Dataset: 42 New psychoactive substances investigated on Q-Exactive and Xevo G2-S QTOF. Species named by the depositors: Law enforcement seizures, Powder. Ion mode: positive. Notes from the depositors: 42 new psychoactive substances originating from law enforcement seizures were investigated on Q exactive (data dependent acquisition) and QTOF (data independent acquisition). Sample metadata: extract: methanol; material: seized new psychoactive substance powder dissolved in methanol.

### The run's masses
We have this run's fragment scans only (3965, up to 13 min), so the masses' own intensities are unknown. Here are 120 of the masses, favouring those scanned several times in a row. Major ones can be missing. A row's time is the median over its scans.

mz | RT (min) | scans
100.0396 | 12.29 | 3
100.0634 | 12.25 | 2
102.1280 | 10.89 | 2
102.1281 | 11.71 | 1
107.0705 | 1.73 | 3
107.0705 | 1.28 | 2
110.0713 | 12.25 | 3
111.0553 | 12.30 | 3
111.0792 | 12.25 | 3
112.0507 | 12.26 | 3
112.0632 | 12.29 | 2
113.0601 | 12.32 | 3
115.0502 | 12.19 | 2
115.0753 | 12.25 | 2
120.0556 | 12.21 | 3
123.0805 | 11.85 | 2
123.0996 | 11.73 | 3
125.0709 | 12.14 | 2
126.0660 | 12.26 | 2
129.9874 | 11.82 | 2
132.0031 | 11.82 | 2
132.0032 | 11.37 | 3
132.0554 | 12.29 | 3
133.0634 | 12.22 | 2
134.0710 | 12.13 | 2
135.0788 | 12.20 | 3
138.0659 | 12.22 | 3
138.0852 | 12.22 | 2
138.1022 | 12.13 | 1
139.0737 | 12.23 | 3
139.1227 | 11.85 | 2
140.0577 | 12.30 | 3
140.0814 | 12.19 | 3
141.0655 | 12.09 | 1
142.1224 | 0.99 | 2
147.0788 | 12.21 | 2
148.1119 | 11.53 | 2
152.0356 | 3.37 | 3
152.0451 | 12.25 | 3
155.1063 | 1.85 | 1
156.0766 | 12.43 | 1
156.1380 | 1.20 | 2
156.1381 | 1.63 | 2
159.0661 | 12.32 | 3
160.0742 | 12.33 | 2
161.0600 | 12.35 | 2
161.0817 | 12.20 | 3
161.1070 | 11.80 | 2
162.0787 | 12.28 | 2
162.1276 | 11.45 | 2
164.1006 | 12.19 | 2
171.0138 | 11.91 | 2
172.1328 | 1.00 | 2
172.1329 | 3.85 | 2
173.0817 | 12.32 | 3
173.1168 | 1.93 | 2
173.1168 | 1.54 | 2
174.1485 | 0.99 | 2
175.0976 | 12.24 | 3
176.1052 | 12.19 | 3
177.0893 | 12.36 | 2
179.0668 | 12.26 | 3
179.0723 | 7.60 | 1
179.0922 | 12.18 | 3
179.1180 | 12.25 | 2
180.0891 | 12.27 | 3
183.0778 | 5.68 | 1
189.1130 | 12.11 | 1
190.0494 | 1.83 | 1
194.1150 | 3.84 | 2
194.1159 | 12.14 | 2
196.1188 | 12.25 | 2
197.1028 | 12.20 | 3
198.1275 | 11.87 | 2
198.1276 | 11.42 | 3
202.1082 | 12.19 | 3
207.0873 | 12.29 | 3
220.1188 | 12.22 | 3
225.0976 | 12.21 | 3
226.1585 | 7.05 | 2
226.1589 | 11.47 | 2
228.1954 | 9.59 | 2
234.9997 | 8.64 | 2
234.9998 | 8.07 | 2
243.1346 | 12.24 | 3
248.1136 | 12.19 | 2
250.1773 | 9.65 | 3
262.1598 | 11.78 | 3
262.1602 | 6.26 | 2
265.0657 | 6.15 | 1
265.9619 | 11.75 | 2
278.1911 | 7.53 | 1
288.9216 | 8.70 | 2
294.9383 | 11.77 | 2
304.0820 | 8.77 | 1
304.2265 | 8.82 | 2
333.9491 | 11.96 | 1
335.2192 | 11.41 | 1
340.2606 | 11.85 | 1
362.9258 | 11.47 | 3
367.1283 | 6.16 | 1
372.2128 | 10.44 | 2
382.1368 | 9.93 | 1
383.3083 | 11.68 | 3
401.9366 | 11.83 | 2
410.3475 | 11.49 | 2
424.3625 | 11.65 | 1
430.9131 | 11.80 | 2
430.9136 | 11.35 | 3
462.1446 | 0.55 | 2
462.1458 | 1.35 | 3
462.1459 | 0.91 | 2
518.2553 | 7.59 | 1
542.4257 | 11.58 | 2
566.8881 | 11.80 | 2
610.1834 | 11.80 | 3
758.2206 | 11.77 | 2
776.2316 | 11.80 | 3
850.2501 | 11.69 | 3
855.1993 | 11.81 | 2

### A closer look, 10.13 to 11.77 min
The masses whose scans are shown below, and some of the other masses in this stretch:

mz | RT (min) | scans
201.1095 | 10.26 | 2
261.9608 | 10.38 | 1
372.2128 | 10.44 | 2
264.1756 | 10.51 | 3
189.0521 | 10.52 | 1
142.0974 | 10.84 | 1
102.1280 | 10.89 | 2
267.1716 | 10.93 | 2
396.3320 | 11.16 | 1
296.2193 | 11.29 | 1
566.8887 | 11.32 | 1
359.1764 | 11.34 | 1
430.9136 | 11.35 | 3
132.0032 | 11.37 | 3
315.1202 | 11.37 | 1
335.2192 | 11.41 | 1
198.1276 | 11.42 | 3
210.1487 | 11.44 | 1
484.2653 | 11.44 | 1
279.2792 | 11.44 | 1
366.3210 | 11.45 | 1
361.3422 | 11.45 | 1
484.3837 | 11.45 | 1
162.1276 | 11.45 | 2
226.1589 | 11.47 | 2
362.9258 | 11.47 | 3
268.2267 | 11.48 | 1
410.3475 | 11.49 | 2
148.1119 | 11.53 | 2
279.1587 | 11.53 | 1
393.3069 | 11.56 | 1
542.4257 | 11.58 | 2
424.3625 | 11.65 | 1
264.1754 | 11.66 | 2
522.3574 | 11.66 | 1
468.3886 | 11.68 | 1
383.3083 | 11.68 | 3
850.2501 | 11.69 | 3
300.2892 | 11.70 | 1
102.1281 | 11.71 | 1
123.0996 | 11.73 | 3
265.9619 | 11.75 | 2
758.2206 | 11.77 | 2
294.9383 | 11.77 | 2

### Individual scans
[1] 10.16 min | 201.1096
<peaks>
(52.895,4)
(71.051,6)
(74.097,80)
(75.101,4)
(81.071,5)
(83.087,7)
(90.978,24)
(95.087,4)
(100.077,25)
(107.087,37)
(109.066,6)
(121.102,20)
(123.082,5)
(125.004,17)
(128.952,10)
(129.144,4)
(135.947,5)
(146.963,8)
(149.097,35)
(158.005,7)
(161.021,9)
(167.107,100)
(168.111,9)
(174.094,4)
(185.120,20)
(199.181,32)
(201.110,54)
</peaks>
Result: Unassigned.

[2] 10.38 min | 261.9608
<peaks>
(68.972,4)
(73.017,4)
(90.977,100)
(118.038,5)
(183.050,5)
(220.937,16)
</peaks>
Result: Reads as inorganic or metal-containing ion.

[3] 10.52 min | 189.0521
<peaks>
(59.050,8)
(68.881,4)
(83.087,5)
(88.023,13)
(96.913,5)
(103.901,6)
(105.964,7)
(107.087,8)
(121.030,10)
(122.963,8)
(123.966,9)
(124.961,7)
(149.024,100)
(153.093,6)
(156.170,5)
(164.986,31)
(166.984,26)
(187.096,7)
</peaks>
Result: Ion formula C6H14KO4+; adduct and structure open. Another ion of the same compound would help confirm this. Much of the strong signal is not assigned to this ion.

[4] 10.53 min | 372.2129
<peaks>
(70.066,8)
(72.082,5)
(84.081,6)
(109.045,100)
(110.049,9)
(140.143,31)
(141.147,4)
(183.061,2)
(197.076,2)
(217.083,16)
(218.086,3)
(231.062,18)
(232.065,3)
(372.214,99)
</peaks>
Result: Low-mass fragments fit 140.143 C9H18N+, 84.081 C5H10N+, 72.082 C4H10N+, 70.066 C4H8N+.

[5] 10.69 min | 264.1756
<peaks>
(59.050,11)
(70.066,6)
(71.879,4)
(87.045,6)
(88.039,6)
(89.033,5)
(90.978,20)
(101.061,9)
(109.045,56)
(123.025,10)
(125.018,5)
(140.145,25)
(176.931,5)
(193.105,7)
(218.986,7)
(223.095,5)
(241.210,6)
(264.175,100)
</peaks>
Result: [M+H]+ of C16H22FNO; a weak lead is 1-(4-fluorophenyl)-2-pyrrolidin-1-ylhexan-1-one, CCCCC(C(=O)c1ccc(F)cc1)N1CCCC1 or something close to it. Likely class: Organooxygen compounds.
Ranked candidates for C16H22FNO [M+H]+:
1-(4-fluorophenyl)-2-pyrrolidin-1-ylhexan-1-one, CCCCC(C(=O)c1ccc(F)cc1)N1CCCC1 0.27
something else 0.73
Peak formulas, by exact mass:
m/z 264.175 C16H23FNO+ precursor
m/z 193.105 C12H14FO+ loss of C4H9N
m/z 140.145 C9H18N+
m/z 123.025 C7H4FO+
m/z 109.045 C7H6F+
m/z 70.066 C4H8N+
m/z 59.050 C3H7O+

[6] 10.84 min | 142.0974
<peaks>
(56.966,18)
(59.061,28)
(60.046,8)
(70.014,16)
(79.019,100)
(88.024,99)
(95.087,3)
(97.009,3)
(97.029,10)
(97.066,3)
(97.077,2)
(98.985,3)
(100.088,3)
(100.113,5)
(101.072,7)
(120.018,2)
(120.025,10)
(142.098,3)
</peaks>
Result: C6H12N3O+; most likely C6H11N3O as [M+H]+. No structure assigned. Much of the strong signal is not assigned to this ion.

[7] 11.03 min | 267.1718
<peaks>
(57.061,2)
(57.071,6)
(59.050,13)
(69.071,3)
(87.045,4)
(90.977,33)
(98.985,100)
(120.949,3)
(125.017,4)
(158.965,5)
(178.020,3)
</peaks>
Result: Tentatively Tributyl phosphate, CCCCOP(=O)(OCCCC)OCCCC (C12H27O4P, [M+H]+). Likely class: Organic phosphoric acids and derivatives.
Ranked candidates for C12H27O4P [M+H]+:
Tributyl phosphate, CCCCOP(=O)(OCCCC)OCCCC 0.63
Triisobutyl phosphate, CC(C)COP(=O)(OCC(C)C)OCC(C)C 0.06
something else 0.31
Peak formulas, by exact mass:
m/z 98.985 H4O4P+
m/z 59.050 C3H7O+
m/z 57.071 C4H9+

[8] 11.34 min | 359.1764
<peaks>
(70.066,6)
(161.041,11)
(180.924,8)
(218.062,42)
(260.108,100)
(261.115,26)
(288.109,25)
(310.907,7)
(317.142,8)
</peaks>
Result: Low-mass fragments fit 70.066 C4H8N+. Tentative formulas, best first: C20H24FN2O3+ 0.24.

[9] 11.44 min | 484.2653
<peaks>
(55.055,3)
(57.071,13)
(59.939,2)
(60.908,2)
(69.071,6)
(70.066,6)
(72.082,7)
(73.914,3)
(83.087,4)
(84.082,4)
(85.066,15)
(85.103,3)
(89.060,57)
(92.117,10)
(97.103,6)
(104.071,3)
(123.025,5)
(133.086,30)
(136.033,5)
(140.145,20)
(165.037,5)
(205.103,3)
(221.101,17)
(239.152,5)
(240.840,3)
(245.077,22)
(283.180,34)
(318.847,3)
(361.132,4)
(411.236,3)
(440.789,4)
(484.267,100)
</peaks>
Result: Low-mass fragments fit 140.145 C9H18N+, 104.071 C4H10NO2+, 97.103 C7H13+, 89.060 C4H9O2+, 85.103 C6H13+, 85.066 C5H9O+, 84.082 C5H10N+, 83.087 C6H11+, 72.082 C4H10N+, 70.066 C4H8N+, 69.071 C5H9+, 57.071 C4H9+, 55.055 C4H7+.

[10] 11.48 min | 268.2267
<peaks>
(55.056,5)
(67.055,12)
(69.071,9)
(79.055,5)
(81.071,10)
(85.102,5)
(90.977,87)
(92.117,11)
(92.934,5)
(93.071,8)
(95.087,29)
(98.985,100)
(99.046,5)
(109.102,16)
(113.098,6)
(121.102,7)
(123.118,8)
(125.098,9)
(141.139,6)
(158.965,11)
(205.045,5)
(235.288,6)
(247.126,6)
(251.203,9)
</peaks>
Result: Ion formula probably C16H30NO2+. Much of the strong signal is not assigned to this ion.

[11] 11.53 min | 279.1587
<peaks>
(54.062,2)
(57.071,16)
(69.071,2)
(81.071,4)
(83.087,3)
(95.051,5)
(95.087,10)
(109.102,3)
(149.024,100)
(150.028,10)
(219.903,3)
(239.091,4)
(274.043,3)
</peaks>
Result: [M+H]+ of C16H22O4; a weak lead is Dibutyl phthalate, CCCCOC(=O)c1ccccc1C(=O)OCCCC or something close to it. Likely class: Benzene and substituted derivatives.
Peak formulas, by exact mass:
m/z 149.024 C8H5O3+
m/z 95.087 C7H11+
m/z 95.051 C6H7O+
m/z 81.071 C6H9+
m/z 57.071 C4H9+

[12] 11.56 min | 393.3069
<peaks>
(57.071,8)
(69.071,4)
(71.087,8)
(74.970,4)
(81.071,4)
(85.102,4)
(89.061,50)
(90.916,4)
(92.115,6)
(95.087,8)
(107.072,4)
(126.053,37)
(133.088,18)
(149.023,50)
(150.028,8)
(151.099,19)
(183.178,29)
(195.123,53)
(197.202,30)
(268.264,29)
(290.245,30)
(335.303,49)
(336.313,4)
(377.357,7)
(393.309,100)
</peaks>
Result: Ion formula probably C21H42N2NaO3+.
Ranked candidates for C21H42N2O3 [M+Na]+:
Myristamidopropyl betaine, CCCCCCCCCCCCCC(=O)NCCC[N+](C)(C)CC(=O)[O-] 0.18
something else 0.82
Peak formulas, by exact mass:
m/z 393.309 C21H42N2NaO3+ precursor
m/z 335.303 C19H40N2NaO+ loss of C2H2O2
m/z 290.245 C17H33NNaO+
m/z 268.264 C17H34NO+
m/z 197.202 C12H25N2+
m/z 126.053 C4H9NNaO2+
m/z 107.072 C4H11O3+
m/z 95.087 C7H11+
m/z 85.102 C6H13+
m/z 81.071 C6H9+
m/z 71.087 C5H11+
m/z 69.071 C5H9+
m/z 57.071 C4H9+

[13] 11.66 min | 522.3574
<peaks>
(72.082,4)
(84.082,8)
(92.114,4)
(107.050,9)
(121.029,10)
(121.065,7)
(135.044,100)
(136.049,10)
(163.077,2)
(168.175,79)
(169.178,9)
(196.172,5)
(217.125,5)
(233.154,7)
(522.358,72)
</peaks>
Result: Low-mass fragments fit 168.175 C11H22N+, 84.082 C5H10N+.

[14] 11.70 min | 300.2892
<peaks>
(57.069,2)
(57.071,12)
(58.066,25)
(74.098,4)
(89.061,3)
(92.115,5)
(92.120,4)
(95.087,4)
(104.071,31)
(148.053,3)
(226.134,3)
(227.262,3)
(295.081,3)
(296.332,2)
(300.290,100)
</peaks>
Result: Ion formula C18H38NO2+; adduct and structure open.
Peak formulas, by exact mass:
m/z 300.290 C18H38NO2+ precursor
m/z 104.071 C4H10NO2+
m/z 95.087 C7H11+
m/z 74.098 C4H12N+
m/z 58.066 C3H8N+
m/z 57.071 C4H9+
m/z 57.069 C4H9+

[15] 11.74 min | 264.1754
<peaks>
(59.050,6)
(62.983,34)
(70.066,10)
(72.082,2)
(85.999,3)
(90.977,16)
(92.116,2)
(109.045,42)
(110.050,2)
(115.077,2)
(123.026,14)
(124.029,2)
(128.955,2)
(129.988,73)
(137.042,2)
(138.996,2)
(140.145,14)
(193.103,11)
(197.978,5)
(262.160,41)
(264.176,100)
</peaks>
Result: Ion formula C16H23FNO+; adduct and structure open. This scan alone may not settle the call.

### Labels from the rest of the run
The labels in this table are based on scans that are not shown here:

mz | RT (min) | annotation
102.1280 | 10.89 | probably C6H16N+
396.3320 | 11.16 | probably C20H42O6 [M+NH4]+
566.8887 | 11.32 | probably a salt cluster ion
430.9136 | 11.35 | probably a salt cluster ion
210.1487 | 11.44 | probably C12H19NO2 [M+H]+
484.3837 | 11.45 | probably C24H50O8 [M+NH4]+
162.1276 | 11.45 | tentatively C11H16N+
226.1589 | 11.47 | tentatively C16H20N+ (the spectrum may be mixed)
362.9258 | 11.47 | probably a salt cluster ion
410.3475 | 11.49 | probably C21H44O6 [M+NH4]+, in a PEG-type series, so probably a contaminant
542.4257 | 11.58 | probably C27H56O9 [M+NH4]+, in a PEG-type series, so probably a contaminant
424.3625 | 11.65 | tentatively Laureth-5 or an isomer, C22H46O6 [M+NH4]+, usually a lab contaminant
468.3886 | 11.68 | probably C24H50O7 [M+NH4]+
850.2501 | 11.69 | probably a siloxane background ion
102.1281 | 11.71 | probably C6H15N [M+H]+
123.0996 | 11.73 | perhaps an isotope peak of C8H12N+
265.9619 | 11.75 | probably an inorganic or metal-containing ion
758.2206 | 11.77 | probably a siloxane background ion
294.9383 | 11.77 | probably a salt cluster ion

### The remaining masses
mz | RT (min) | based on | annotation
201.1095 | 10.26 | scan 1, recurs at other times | unknown (perhaps background, or a peak's tail)
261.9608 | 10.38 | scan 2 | probably an inorganic or metal-containing ion
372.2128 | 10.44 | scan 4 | unknown
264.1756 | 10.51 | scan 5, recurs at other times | tentatively 1-(4-fluorophenyl)-2-pyrrolidin-1-ylhexan-1-one or an isomer, C16H22FNO [M+H]+ (perhaps background, or a peak's tail)
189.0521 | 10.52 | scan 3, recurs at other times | probably C6H14KO4+ (the spectrum may be mixed) (perhaps background, or a peak's tail)
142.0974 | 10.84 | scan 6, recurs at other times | probably C6H11N3O [M+H]+ (the spectrum may be mixed) (perhaps background, or a peak's tail)
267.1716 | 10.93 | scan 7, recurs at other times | tentatively Tributyl phosphate, C12H27O4P [M+H]+, usually a lab contaminant (perhaps background, or a peak's tail)
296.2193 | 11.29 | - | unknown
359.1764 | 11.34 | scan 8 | unknown
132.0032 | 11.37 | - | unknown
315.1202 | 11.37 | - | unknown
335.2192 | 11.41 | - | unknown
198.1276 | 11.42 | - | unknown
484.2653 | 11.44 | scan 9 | unknown
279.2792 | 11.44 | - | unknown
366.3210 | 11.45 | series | likely a PEG-type polymer or detergent, one of a series 44.026 Da apart in neutral mass
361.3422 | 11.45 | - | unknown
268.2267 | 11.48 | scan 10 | tentatively C16H30NO2+ (the spectrum may be mixed)
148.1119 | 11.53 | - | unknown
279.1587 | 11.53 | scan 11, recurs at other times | tentatively Dibutyl phthalate or an isomer, C16H22O4 [M+H]+, usually a lab contaminant (perhaps background, or a peak's tail)
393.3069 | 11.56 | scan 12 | tentatively C21H42N2NaO3+
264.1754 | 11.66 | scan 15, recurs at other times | probably C16H23FNO+ (perhaps background, or a peak's tail)
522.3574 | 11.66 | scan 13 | unknown
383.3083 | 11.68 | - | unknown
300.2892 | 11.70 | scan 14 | C18H38NO2+